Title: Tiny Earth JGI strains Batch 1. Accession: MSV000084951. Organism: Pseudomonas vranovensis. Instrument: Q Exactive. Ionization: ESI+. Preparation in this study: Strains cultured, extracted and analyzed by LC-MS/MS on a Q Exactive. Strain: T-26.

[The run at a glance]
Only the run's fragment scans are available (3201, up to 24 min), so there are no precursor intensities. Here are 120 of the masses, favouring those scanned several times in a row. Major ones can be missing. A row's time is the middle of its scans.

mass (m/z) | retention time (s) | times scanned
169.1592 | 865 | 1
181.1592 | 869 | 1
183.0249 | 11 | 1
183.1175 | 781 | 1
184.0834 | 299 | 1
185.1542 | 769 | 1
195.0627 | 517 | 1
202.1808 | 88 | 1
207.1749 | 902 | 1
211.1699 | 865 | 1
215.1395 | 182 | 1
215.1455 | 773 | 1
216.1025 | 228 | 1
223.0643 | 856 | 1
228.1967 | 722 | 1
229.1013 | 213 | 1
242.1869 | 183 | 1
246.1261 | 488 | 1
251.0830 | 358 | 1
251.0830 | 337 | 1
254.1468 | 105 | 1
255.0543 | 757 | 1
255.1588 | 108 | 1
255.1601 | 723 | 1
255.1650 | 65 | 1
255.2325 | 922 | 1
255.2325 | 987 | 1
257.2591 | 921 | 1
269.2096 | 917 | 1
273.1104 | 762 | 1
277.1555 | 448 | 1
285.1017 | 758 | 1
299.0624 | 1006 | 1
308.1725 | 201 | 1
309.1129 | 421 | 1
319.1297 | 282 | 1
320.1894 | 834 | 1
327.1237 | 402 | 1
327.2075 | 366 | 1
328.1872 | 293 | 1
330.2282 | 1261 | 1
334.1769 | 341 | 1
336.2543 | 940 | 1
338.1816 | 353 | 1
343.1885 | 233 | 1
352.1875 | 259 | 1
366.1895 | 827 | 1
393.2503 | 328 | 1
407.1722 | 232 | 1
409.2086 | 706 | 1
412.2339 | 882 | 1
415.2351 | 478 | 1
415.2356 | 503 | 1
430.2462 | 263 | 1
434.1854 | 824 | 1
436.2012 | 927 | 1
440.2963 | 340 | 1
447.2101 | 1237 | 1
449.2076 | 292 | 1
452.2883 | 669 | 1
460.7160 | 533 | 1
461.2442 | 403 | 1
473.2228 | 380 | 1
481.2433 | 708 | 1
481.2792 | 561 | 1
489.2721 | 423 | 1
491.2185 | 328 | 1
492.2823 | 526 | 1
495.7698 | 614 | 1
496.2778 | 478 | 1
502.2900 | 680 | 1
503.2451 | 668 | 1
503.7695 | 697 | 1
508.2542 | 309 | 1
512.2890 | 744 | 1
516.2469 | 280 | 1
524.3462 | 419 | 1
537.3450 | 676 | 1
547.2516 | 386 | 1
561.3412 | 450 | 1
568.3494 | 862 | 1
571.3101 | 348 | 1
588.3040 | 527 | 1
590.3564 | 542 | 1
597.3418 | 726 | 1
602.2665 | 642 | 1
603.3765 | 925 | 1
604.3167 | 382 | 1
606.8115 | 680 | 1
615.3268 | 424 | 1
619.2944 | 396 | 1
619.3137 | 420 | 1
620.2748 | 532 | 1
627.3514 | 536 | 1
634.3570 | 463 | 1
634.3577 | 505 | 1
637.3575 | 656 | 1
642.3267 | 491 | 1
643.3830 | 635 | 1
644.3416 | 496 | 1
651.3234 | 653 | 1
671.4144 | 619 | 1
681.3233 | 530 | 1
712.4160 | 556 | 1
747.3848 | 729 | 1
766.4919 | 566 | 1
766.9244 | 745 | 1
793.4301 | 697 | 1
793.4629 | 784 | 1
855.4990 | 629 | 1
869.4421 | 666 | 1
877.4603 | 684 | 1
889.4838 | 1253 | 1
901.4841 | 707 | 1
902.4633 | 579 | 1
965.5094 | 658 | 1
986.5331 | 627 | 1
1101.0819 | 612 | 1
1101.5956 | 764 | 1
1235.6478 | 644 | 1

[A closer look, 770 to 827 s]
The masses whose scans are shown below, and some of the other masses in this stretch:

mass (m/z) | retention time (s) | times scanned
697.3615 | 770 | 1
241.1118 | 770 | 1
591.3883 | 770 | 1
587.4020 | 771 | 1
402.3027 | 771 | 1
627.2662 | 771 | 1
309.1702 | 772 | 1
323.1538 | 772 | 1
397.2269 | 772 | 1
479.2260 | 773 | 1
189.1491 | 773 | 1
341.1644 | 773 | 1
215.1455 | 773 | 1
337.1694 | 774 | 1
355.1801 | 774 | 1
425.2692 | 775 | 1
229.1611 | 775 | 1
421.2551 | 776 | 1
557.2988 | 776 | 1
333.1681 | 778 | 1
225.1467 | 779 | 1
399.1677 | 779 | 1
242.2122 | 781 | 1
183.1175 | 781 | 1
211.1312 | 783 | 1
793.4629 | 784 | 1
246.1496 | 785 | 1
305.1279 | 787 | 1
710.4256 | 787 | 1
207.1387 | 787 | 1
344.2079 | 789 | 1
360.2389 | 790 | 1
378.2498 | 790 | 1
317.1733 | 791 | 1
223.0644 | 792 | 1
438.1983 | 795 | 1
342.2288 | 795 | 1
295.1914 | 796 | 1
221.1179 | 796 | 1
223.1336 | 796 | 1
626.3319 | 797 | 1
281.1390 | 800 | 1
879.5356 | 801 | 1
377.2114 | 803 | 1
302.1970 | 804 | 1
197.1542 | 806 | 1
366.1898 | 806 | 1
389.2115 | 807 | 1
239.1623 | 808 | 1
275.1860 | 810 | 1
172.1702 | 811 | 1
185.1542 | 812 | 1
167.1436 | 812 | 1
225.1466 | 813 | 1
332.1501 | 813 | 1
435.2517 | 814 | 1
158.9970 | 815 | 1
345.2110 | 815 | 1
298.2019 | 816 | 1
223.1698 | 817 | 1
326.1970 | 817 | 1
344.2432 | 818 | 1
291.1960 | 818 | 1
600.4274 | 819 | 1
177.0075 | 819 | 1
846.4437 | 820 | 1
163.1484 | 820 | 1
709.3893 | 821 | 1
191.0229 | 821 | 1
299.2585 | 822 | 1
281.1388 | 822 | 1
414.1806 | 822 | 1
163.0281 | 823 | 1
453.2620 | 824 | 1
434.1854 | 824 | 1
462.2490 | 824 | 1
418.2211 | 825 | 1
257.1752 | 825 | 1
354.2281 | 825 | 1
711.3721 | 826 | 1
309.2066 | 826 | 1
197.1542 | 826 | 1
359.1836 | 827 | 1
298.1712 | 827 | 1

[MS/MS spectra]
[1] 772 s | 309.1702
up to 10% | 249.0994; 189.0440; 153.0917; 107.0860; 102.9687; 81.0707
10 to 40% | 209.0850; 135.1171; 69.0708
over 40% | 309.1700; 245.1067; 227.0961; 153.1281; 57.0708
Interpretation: Best ion formula, uncertain: C17H25O5+.

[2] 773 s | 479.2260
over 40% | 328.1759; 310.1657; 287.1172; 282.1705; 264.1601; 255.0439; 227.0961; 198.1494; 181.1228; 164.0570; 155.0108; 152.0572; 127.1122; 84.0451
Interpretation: Low-mass fragments fit 164.0570 C6H6N5O+, 127.1122 C8H15O+, 84.0451 C4H6NO+. Often a marker: 84.0451 (glutamate or glutamine fragment); isomers are possible.

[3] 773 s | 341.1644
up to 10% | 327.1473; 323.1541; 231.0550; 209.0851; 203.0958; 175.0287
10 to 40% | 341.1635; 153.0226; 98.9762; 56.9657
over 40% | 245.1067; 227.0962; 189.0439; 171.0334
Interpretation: Reads as metal adduct ion.

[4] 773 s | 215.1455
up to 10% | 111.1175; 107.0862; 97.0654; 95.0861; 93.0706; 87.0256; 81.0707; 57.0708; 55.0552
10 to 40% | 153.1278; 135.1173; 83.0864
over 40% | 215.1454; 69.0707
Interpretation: Low-mass fragments fit 153.1278 C10H17O+, 135.1173 C10H15+, 111.1175 C8H15+, 107.0862 C8H11+, 97.0654 C6H9O+, 95.0861 C7H11+, 93.0706 C7H9+.

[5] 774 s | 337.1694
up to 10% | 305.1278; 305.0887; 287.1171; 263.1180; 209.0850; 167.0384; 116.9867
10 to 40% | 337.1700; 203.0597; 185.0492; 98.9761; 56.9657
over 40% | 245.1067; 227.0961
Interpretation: Reads as calcium adduct ion (CaC17H29O4+).

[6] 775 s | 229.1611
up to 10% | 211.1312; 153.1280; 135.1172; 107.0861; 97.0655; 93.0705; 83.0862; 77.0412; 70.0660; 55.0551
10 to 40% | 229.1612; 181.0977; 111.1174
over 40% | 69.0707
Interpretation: Low-mass fragments fit 111.1174 C8H15+, 83.0862 C6H11+.

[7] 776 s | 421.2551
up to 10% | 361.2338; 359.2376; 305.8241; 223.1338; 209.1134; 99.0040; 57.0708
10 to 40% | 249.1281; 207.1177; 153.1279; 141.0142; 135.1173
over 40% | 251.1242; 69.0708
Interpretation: Low-mass fragments fit 153.1279 C10H17O+, 135.1173 C10H15+.

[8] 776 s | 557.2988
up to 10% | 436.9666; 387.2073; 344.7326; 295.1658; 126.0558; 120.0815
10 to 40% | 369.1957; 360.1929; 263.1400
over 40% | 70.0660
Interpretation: Likely formula C29H40N4O7 ([M+H]+, ion C29H41N4O7+). Class: Polypeptides.
Peaks:
  m/z 369.1957 C22H27NO4+•
  m/z 360.1929 C19H26N3O4+ (C10H15NO3 lost)
  m/z 295.1658 C15H23N2O4+
  m/z 263.1400 C14H19N2O3+
  m/z 70.0660 C4H8N+

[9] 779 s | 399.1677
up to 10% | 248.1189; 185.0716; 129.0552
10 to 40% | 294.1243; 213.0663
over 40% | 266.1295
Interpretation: Likely formula C20H22N4O5 ([M+H]+, ion C20H23N4O5+).
Peaks:
  m/z 294.1243 C17H16N3O2+ (C3H7NO3 lost)
  m/z 266.1295 C16H16N3O+ (C4H7NO4 lost)
  m/z 248.1189 C16H14N3+ (C4H9NO5 lost)
  m/z 213.0663 C12H9N2O2+ (C8H14N2O3 lost)
  m/z 185.0716 C11H9N2O+
Candidates for C20H22N4O5 [M+H]+, with the chance of each:
  CC(C)C(NC(=O)c1cc2c(cn1)[nH]c1ccccc12)C(=O)NC(CO)C(=O)O (in silico) (0.21)
  not listed (0.79)

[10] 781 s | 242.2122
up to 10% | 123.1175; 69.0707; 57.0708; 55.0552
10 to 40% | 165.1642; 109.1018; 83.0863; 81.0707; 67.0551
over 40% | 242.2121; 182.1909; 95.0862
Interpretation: Likely formula C14H27NO2 ([M+H]+, ion C14H28NO2+).
Peaks:
  m/z 242.2121 C14H28NO2+ precursor
  m/z 182.1909 C12H24N+ (C2H4O2 lost)
  m/z 165.1642 C12H21+ (C2H7NO2 lost)
  m/z 123.1175 C9H15+ (C5H13NO2 lost)
  m/z 109.1018 C8H13+ (C6H15NO2 lost)
  m/z 95.0862 C7H11+ (C7H17NO2 lost)
  m/z 83.0863 C6H11+ (C8H17NO2 lost)
  m/z 81.0707 C6H9+ (C8H19NO2 lost)
  m/z 67.0551 C5H7+ (C9H21NO2 lost)

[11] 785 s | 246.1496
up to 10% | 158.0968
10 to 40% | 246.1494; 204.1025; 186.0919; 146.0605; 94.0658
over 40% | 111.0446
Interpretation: Likely formula C15H19NO2 ([M+H]+, ion C15H20NO2+).
Peaks:
  m/z 246.1494 C15H20NO2+ precursor
  m/z 204.1025 C12H14NO2+ (C3H6 lost)
  m/z 186.0919 C12H12NO+ (C3H8O lost)
  m/z 158.0968 C11H12N+ (C4H8O2 lost)
  m/z 146.0605 C9H8NO+ (C6H12O lost)
  m/z 111.0446 C6H7O2+ (C9H13N lost)
  m/z 94.0658 C6H8N+ (C9H12O2 lost)

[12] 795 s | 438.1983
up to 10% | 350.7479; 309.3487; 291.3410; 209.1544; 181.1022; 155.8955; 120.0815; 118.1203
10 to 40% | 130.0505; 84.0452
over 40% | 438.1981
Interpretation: Low-mass fragments fit 130.0505 C5H8NO3+, 120.0815 C8H10N+.

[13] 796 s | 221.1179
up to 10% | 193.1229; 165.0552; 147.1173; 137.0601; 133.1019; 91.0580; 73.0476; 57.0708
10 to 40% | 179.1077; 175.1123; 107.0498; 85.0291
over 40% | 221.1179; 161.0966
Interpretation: The ion is C13H17O3+.
Peaks:
  m/z 221.1179 C13H17O3+ precursor
  m/z 193.1229 C12H17O2+ (CO lost)
  m/z 179.1077 C11H15O2+ (C2H2O lost)
  m/z 175.1123 C12H15O+ (CH2O2 lost)
  m/z 165.0552 C9H9O3+ (C4H8 lost)
  m/z 161.0966 C11H13O+ (C2H4O2 lost)
  m/z 147.1173 C11H15+ (C2H2O3 lost)
  m/z 137.0601 C8H9O2+ (C5H8O lost)
  m/z 133.1019 C10H13+ (C3H4O3 lost)
  m/z 107.0498 C7H7O+ (C6H10O2 lost)
  m/z 85.0291 C4H5O2+ (C9H12O lost)
  m/z 57.0708 C4H9+ (C9H8O3 lost)

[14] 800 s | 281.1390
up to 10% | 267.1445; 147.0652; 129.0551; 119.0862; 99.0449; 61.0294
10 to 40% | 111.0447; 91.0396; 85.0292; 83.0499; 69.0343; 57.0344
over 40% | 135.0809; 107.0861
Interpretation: The ion is C15H21O5+.
Peaks:
  m/z 147.0652 C6H11O4+ (C9H10O lost)
  m/z 135.0809 C9H11O+ (C6H10O4 lost)
  m/z 129.0551 C6H9O3+ (C9H12O2 lost)
  m/z 119.0862 C9H11+ (C6H10O5 lost)
  m/z 111.0447 C6H7O2+ (C9H14O3 lost)
  m/z 107.0861 C8H11+ (C7H10O5 lost)
  m/z 91.0396 C3H7O3+ (C12H14O2 lost)
  m/z 85.0292 C4H5O2+ (C11H16O3 lost)
  m/z 83.0499 C5H7O+ (C10H14O4 lost)
  m/z 69.0343 C4H5O+
  m/z 61.0294 C2H5O2+
  m/z 57.0344 C3H5O+
Candidates for C15H22O6 [M+H-H2O]+, with the chance of each:
  Cc1ccc(C2OC(CO)C(O)C(C(O)CO)O2)cc1C (0.27)
  Cc1ccc(C2OCC(O)C(C(O)C(O)CO)O2)cc1C (0.09)
  Cc1ccc(C2OCC(O)C(C(O)C(O)CO)O2)c(C)c1 (0.07)
  not listed (0.57)

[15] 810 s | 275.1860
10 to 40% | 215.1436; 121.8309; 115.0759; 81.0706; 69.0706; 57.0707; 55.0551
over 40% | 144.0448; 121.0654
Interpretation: Low-mass fragments fit 115.0759 C6H11O2+, 81.0706 C6H9+.

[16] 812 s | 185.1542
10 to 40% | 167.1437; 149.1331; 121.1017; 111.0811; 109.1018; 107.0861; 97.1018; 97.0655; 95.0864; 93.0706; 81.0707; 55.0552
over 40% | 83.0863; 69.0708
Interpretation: [M+H]+ of C11H20O2; probably delta-Undecalactone, CCCCCCC1CCCC(=O)O1 or a near isomer.
Peaks:
  m/z 167.1437 C11H19O+ (H2O lost)
  m/z 149.1331 C11H17+ (2 H2O lost)
  m/z 121.1017 C9H13+
  m/z 111.0811 C7H11O+ (C4H10O lost)
  m/z 109.1018 C8H13+ (C3H8O2 lost)
  m/z 107.0861 C8H11+
  m/z 97.1018 C7H13+ (C4H8O2 lost)
  m/z 97.0655 C6H9O+ (C5H12O lost)
  m/z 95.0864 C7H11+ (C4H10O2 lost)
  m/z 93.0706 C7H9+
  m/z 83.0863 C6H11+ (C5H10O2 lost)
  m/z 81.0707 C6H9+ (C5H12O2 lost)
  m/z 69.0708 C5H9+ (C6H12O2 lost)
  m/z 55.0552 C4H7+ (C7H14O2 lost)
Candidates, with the chance of each:
  delta-Undecalactone, CCCCCCC1CCCC(=O)O1 as [M+H]+ (0.23)
  11-hydroxyundecanoic acid, O=C(O)CCCCCCCCCCO as [M+H-H2O]+ (0.06)
  CCCCCCC1(C)CCC(=O)O1 as [M+H]+ (0.04)
  not listed (0.67)

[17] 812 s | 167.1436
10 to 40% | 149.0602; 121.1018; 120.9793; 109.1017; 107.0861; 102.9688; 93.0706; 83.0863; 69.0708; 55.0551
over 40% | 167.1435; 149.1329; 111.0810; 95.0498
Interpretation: Elutes with scan 16, and together they fit one molecule, C11H20O2, as [M+H]+ there and [M+H-H2O]+ here. That would make the ion C11H19O+.
Peaks:
  m/z 167.1435 C11H19O+ precursor
  m/z 149.1329 C11H17+ (H2O lost)
  m/z 121.1018 C9H13+ (C2H6O lost)
  m/z 111.0810 C7H11O+ (C4H8 lost)
  m/z 109.1017 C8H13+ (C3H6O lost)
  m/z 107.0861 C8H11+ (C3H8O lost)
  m/z 95.0498 C6H7O+ (C5H12 lost)
  m/z 93.0706 C7H9+ (C4H10O lost)
  m/z 83.0863 C6H11+ (C5H8O lost)
  m/z 69.0708 C5H9+ (C6H10O lost)
  m/z 55.0551 C4H7+ (C7H12O lost)

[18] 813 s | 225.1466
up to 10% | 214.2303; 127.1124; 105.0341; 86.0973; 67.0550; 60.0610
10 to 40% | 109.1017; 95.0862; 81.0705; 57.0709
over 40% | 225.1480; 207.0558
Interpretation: Low-mass fragments fit 127.1124 C8H15O+.

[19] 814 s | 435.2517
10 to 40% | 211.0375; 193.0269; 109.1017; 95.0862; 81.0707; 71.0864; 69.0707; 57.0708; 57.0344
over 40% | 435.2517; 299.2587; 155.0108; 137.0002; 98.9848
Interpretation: A weak lead: LPG 15:0, C21H43O9P, [M+H-2H2O]+.
Peaks:
  m/z 435.2517 C21H40O7P+ precursor
  m/z 299.2587 C18H35O3+ (C3H5O4P lost)
  m/z 211.0375 C6H12O6P+
  m/z 193.0269 C6H10O5P+
  m/z 155.0108 C3H8O5P+
  m/z 137.0002 C3H6O4P+
  m/z 109.1017 C8H13+
  m/z 98.9848 H4O4P+
  m/z 95.0862 C7H11+
  m/z 81.0707 C6H9+
  m/z 71.0864 C5H11+
  m/z 69.0707 C5H9+
  m/z 57.0708 C4H9+
  m/z 57.0344 C3H5O+

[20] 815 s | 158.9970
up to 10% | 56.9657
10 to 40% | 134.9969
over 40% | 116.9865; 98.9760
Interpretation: Reads as inorganic or metal-containing ion.

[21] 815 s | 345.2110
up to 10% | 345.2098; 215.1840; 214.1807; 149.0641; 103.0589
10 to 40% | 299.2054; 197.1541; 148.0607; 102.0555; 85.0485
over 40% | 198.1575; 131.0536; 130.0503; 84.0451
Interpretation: Likely formula C17H29NO6 ([M+H]+, ion C17H30NO6+). What was isolated is the M+1 isotope of that ion.

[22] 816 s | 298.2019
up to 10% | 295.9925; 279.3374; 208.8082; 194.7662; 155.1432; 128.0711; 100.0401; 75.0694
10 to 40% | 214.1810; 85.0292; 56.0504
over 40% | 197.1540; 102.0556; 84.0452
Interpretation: [M+H]+ of C16H27NO4; a weak lead is 3-oxo-C12 homoserine lactone, CCCCCCCCCC(=O)CC(=O)NC1CCOC1=O or something close to it.
Peaks:
  m/z 214.1810 C12H24NO2+ (C4H4O2 lost)
  m/z 197.1540 C12H21O2+ (C4H7NO2 lost)
  m/z 102.0556 C4H8NO2+ (C12H20O2 lost)
  m/z 100.0401 C4H6NO2+ (C12H22O2 lost)
  m/z 85.0292 C4H5O2+
  m/z 84.0452 C4H6NO+
  m/z 56.0504 C3H6N+
Candidates for C16H27NO4 [M+H]+, with the chance of each:
  3-oxo-C12 homoserine lactone, CCCCCCCCCC(=O)CC(=O)NC1CCOC1=O (0.33)
  CCCCCCCCCC(=O)CC(=O)NC1CCC(=O)O1 (in silico) (0.08)
  not listed (0.59)

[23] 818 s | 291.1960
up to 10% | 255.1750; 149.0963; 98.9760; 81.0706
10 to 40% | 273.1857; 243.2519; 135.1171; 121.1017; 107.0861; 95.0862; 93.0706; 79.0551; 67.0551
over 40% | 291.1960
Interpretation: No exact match. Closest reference: FA 18:3;O ([M+H-H2O]+ 277.2162), shifted by +13.9793 (+O -H2). 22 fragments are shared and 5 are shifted. Ion formula C18H27O3+. Treat the relationship as a lead only.
Peaks:
  m/z 291.1960 C18H27O3+ precursor
  m/z 273.1857 C18H25O2+ (H2O lost)
  m/z 255.1750 C18H23O+ (2 H2O lost)
  m/z 149.0963 C10H13O+ (C8H14O2 lost)
  m/z 135.1171 C10H15+ (C8H12O3 lost)
  m/z 121.1017 C9H13+ (C9H14O3 lost)
  m/z 107.0861 C8H11+ (C10H16O3 lost)
  m/z 95.0862 C7H11+ (C11H16O3 lost)
  m/z 93.0706 C7H9+ (C11H18O3 lost)
  m/z 81.0706 C6H9+
  m/z 79.0551 C6H7+
  m/z 67.0551 C5H7+

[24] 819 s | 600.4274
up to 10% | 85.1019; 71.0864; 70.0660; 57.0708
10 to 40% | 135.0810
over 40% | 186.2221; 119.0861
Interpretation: Ranked ion formulas (unconfirmed): C36H58NO6+, score 0.81. If C36H58NO6+: fragments: 186.2221 C12H28N+, 135.0810 C9H11O+, 119.0861 C9H11+, 71.0864 C5H11+, 57.0708 C4H9+.

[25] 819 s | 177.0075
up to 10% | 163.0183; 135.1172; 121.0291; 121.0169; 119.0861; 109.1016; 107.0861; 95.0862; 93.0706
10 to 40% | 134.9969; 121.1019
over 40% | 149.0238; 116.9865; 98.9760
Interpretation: Reads as calcium adduct ion (CaC4H9O5+).

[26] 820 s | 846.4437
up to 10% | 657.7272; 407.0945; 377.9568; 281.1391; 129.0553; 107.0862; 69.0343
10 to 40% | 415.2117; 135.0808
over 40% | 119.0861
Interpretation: Low-mass fragments fit 135.0808 C9H11O+, 119.0861 C9H11+.

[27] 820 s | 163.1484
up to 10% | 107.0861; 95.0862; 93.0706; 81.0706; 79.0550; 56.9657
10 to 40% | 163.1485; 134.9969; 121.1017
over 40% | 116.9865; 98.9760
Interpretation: Best ion formula, uncertain: C12H19+. Much of the strong signal is not assigned to this ion.

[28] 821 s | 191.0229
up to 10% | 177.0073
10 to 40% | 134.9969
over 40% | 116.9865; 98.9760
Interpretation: Reads as calcium adduct ion (CaC5H11O5+).

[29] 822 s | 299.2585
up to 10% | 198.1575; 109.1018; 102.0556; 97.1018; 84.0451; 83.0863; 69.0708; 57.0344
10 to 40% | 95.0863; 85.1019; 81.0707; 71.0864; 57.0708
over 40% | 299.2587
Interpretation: Likely the lipid MG 15:0 (C18H36O4, [M+H-H2O]+).
Peaks:
  m/z 299.2587 C18H35O3+ precursor
  m/z 109.1018 C8H13+ (C10H22O3 lost)
  m/z 97.1018 C7H13+
  m/z 95.0863 C7H11+
  m/z 85.1019 C6H13+
  m/z 83.0863 C6H11+
  m/z 81.0707 C6H9+
  m/z 71.0864 C5H11+
  m/z 69.0708 C5H9+
  m/z 57.0708 C4H9+
  m/z 57.0344 C3H5O+

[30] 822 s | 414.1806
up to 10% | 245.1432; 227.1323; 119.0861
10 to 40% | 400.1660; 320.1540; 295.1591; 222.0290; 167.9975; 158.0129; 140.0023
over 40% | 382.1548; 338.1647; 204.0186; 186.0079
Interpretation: Precursor loses CH4O to 382.1548. Low-mass fragments fit 119.0861 C9H11+.

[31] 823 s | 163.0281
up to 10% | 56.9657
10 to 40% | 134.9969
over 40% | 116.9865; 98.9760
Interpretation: Reads as inorganic or metal-containing ion.

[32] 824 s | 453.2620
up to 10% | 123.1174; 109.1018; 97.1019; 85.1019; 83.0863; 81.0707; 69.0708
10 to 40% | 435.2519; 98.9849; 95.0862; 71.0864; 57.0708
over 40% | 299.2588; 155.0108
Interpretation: Best ion formula, uncertain: C21H42O8P+.
Peaks:
  m/z 435.2519 C21H40O7P+ (H2O lost)
  m/z 299.2588 C18H35O3+ (C3H7O5P lost)
  m/z 155.0108 C3H8O5P+
  m/z 123.1174 C9H15+
  m/z 109.1018 C8H13+
  m/z 98.9849 H4O4P+
  m/z 97.1019 C7H13+
  m/z 95.0862 C7H11+
  m/z 85.1019 C6H13+
  m/z 83.0863 C6H11+
  m/z 81.0707 C6H9+
  m/z 71.0864 C5H11+
  m/z 69.0708 C5H9+
  m/z 57.0708 C4H9+

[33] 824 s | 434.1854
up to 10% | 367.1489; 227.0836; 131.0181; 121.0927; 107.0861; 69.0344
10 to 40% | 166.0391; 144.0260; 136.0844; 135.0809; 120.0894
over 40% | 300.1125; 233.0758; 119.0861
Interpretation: Low-mass fragments fit 135.0809 C9H11O+, 119.0861 C9H11+, 107.0861 C8H11+.

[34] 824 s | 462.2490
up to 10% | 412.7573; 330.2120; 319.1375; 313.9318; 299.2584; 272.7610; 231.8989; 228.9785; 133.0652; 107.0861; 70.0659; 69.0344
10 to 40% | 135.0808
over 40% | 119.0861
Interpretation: Low-mass fragments fit 135.0808 C9H11O+, 119.0861 C9H11+, 107.0861 C8H11+.

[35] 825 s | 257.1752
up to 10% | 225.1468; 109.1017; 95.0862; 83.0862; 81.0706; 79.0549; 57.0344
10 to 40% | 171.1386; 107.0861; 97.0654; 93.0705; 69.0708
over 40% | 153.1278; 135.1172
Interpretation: The ion is C14H25O4+.
Peaks:
  m/z 171.1386 C10H19O2+ (C4H6O2 lost)
  m/z 153.1278 C10H17O+ (C4H8O3 lost)
  m/z 135.1172 C10H15+ (C4H10O4 lost)
  m/z 109.1017 C8H13+ (C6H12O4 lost)
  m/z 107.0861 C8H11+ (C6H14O4 lost)
  m/z 97.0654 C6H9O+ (C8H16O3 lost)
  m/z 95.0862 C7H11+ (C7H14O4 lost)
  m/z 93.0705 C7H9+ (C7H16O4 lost)
  m/z 83.0862 C6H11+ (C8H14O4 lost)
  m/z 81.0706 C6H9+ (C8H16O4 lost)
  m/z 79.0549 C6H7+ (C8H18O4 lost)
  m/z 69.0708 C5H9+ (C9H16O4 lost)
  m/z 57.0344 C3H5O+
Candidates, with the chance of each:
  1,5-dioxacyclohexadecane-6,16-dione, O=C1CCCCCCCCCC(=O)OCCCO1 as [M+H]+ (0.39)
  11-(3-hydroxypropoxy)-11-oxoundecanoic acid, O=C(O)CCCCCCCCCC(=O)OCCCO as [M+H-H2O]+ (0.16)
  2-methyl-1,4-dioxacyclopentadecane-5,15-dione, CC1COC(=O)CCCCCCCCCC(=O)O1 as [M+H]+ (0.11)
  not listed (0.34)

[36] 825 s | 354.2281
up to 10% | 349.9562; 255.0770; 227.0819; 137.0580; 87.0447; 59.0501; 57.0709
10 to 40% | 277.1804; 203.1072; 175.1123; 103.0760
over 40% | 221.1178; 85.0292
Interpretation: Best ion formula, uncertain: C19H32NO5+.
Peaks:
  m/z 277.1804 C17H25O3+ (C2H7NO2 lost)
  m/z 221.1178 C13H17O3+ (C6H15NO2 lost)
  m/z 175.1123 C12H15O+ (C7H17NO4 lost)
  m/z 103.0760 C5H11O2+
  m/z 85.0292 C4H5O2+

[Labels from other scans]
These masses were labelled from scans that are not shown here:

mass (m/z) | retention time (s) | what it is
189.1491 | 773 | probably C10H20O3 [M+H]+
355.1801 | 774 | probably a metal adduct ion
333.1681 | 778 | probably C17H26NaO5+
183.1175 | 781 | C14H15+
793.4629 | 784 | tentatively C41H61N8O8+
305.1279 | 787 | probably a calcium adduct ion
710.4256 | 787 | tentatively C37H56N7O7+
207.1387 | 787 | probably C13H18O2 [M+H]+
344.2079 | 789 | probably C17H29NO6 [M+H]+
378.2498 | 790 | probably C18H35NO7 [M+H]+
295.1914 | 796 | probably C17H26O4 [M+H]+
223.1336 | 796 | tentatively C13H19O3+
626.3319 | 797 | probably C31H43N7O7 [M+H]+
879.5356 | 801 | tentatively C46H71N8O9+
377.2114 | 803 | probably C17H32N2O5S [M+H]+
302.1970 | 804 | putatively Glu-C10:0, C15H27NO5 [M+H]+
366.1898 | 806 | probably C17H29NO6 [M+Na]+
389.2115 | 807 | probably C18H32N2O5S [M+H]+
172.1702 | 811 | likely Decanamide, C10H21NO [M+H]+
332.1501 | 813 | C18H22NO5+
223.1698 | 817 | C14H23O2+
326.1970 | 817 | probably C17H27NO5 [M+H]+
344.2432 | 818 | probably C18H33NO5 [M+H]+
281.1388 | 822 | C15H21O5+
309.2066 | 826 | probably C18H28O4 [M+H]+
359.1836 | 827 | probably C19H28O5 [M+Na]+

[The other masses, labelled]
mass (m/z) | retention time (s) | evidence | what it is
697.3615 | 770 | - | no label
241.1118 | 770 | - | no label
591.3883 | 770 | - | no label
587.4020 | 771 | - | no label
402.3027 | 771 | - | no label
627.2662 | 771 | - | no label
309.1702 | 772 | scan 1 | tentatively C17H25O5+
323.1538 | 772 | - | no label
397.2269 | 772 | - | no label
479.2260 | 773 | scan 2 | no label
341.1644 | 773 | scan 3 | probably a metal adduct ion
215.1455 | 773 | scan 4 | no label
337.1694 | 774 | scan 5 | probably a calcium adduct ion
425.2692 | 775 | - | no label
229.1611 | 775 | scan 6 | no label
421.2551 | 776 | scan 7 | no label
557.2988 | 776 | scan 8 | probably C29H40N4O7 [M+H]+
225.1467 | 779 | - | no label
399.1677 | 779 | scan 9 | probably C20H22N4O5 [M+H]+
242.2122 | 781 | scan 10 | probably C14H27NO2 [M+H]+
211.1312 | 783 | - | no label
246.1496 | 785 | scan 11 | probably C15H19NO2 [M+H]+
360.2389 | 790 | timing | probably [M+H-H2O]+ of the molecule that gives 378.2498 (C18H35NO7)
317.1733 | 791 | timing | probably [M+Na]+ of the molecule that gives 295.1914 (C17H26O4)
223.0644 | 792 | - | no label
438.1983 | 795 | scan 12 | no label
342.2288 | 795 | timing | probably [M+H-2H2O]+ of the molecule that gives 378.2498 (C18H35NO7)
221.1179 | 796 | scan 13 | C13H17O3+
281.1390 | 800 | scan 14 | C15H21O5+
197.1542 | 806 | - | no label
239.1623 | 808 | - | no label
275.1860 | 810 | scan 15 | no label
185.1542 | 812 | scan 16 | likely delta-Undecalactone or an isomer, C11H20O2 [M+H]+
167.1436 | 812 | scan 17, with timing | probably [M+H-H2O]+ of the molecule that gives 185.1542 (likely delta-Undecalactone or an isomer)
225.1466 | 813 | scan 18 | no label
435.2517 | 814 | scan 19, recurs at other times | tentatively LPG 15:0, C21H43O9P [M+H-2H2O]+ (perhaps background, or a peak's tail)
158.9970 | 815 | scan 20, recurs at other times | probably an inorganic or metal-containing ion (perhaps background, or a peak's tail)
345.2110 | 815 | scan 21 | perhaps an isotope peak of C17H30NO6+
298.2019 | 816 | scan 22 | tentatively 3-oxo-C12 homoserine lactone or an isomer, C16H27NO4 [M+H]+
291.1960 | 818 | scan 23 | C18H27O3+
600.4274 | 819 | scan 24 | no label
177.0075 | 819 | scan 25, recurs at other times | probably a calcium adduct ion (perhaps background, or a peak's tail)
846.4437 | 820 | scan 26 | no label
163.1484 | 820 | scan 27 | tentatively C12H19+ (the spectrum may be mixed)
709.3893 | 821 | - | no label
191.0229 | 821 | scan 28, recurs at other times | probably a calcium adduct ion (perhaps background, or a peak's tail)
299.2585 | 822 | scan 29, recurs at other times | likely MG 15:0, C18H36O4 [M+H-H2O]+ (perhaps background, or a peak's tail)
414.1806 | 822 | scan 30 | no label
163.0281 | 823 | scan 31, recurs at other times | probably an inorganic or metal-containing ion (perhaps background, or a peak's tail)
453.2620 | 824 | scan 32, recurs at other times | tentatively C21H42O8P+ (perhaps background, or a peak's tail)
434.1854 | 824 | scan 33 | no label
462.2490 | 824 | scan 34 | no label
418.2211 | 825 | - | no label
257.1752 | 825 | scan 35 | C14H25O4+
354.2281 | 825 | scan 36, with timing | probably [M+NH4]+ of the molecule that gives 359.1836 (C19H28O5)
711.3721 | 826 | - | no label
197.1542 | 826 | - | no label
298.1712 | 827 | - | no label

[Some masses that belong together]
- At 790 s, 3 masses probably come from one molecule, C18H35NO7: 378.2498 [M+H]+, 360.2389 [M+H-H2O]+ and 342.2288 [M+H-2H2O]+.
- At 796 s, 2 masses probably come from one molecule, C17H26O4: 295.1914 [M+H]+ and 317.1733 [M+Na]+.
- At 812 s, 2 masses probably come from one molecule, likely delta-Undecalactone or an isomer (C11H20O2): 185.1542 [M+H]+ and 167.1436 [M+H-H2O]+.
- At 827 s, 2 masses probably come from one molecule, C19H28O5: 359.1836 [M+Na]+ and 354.2281 [M+NH4]+.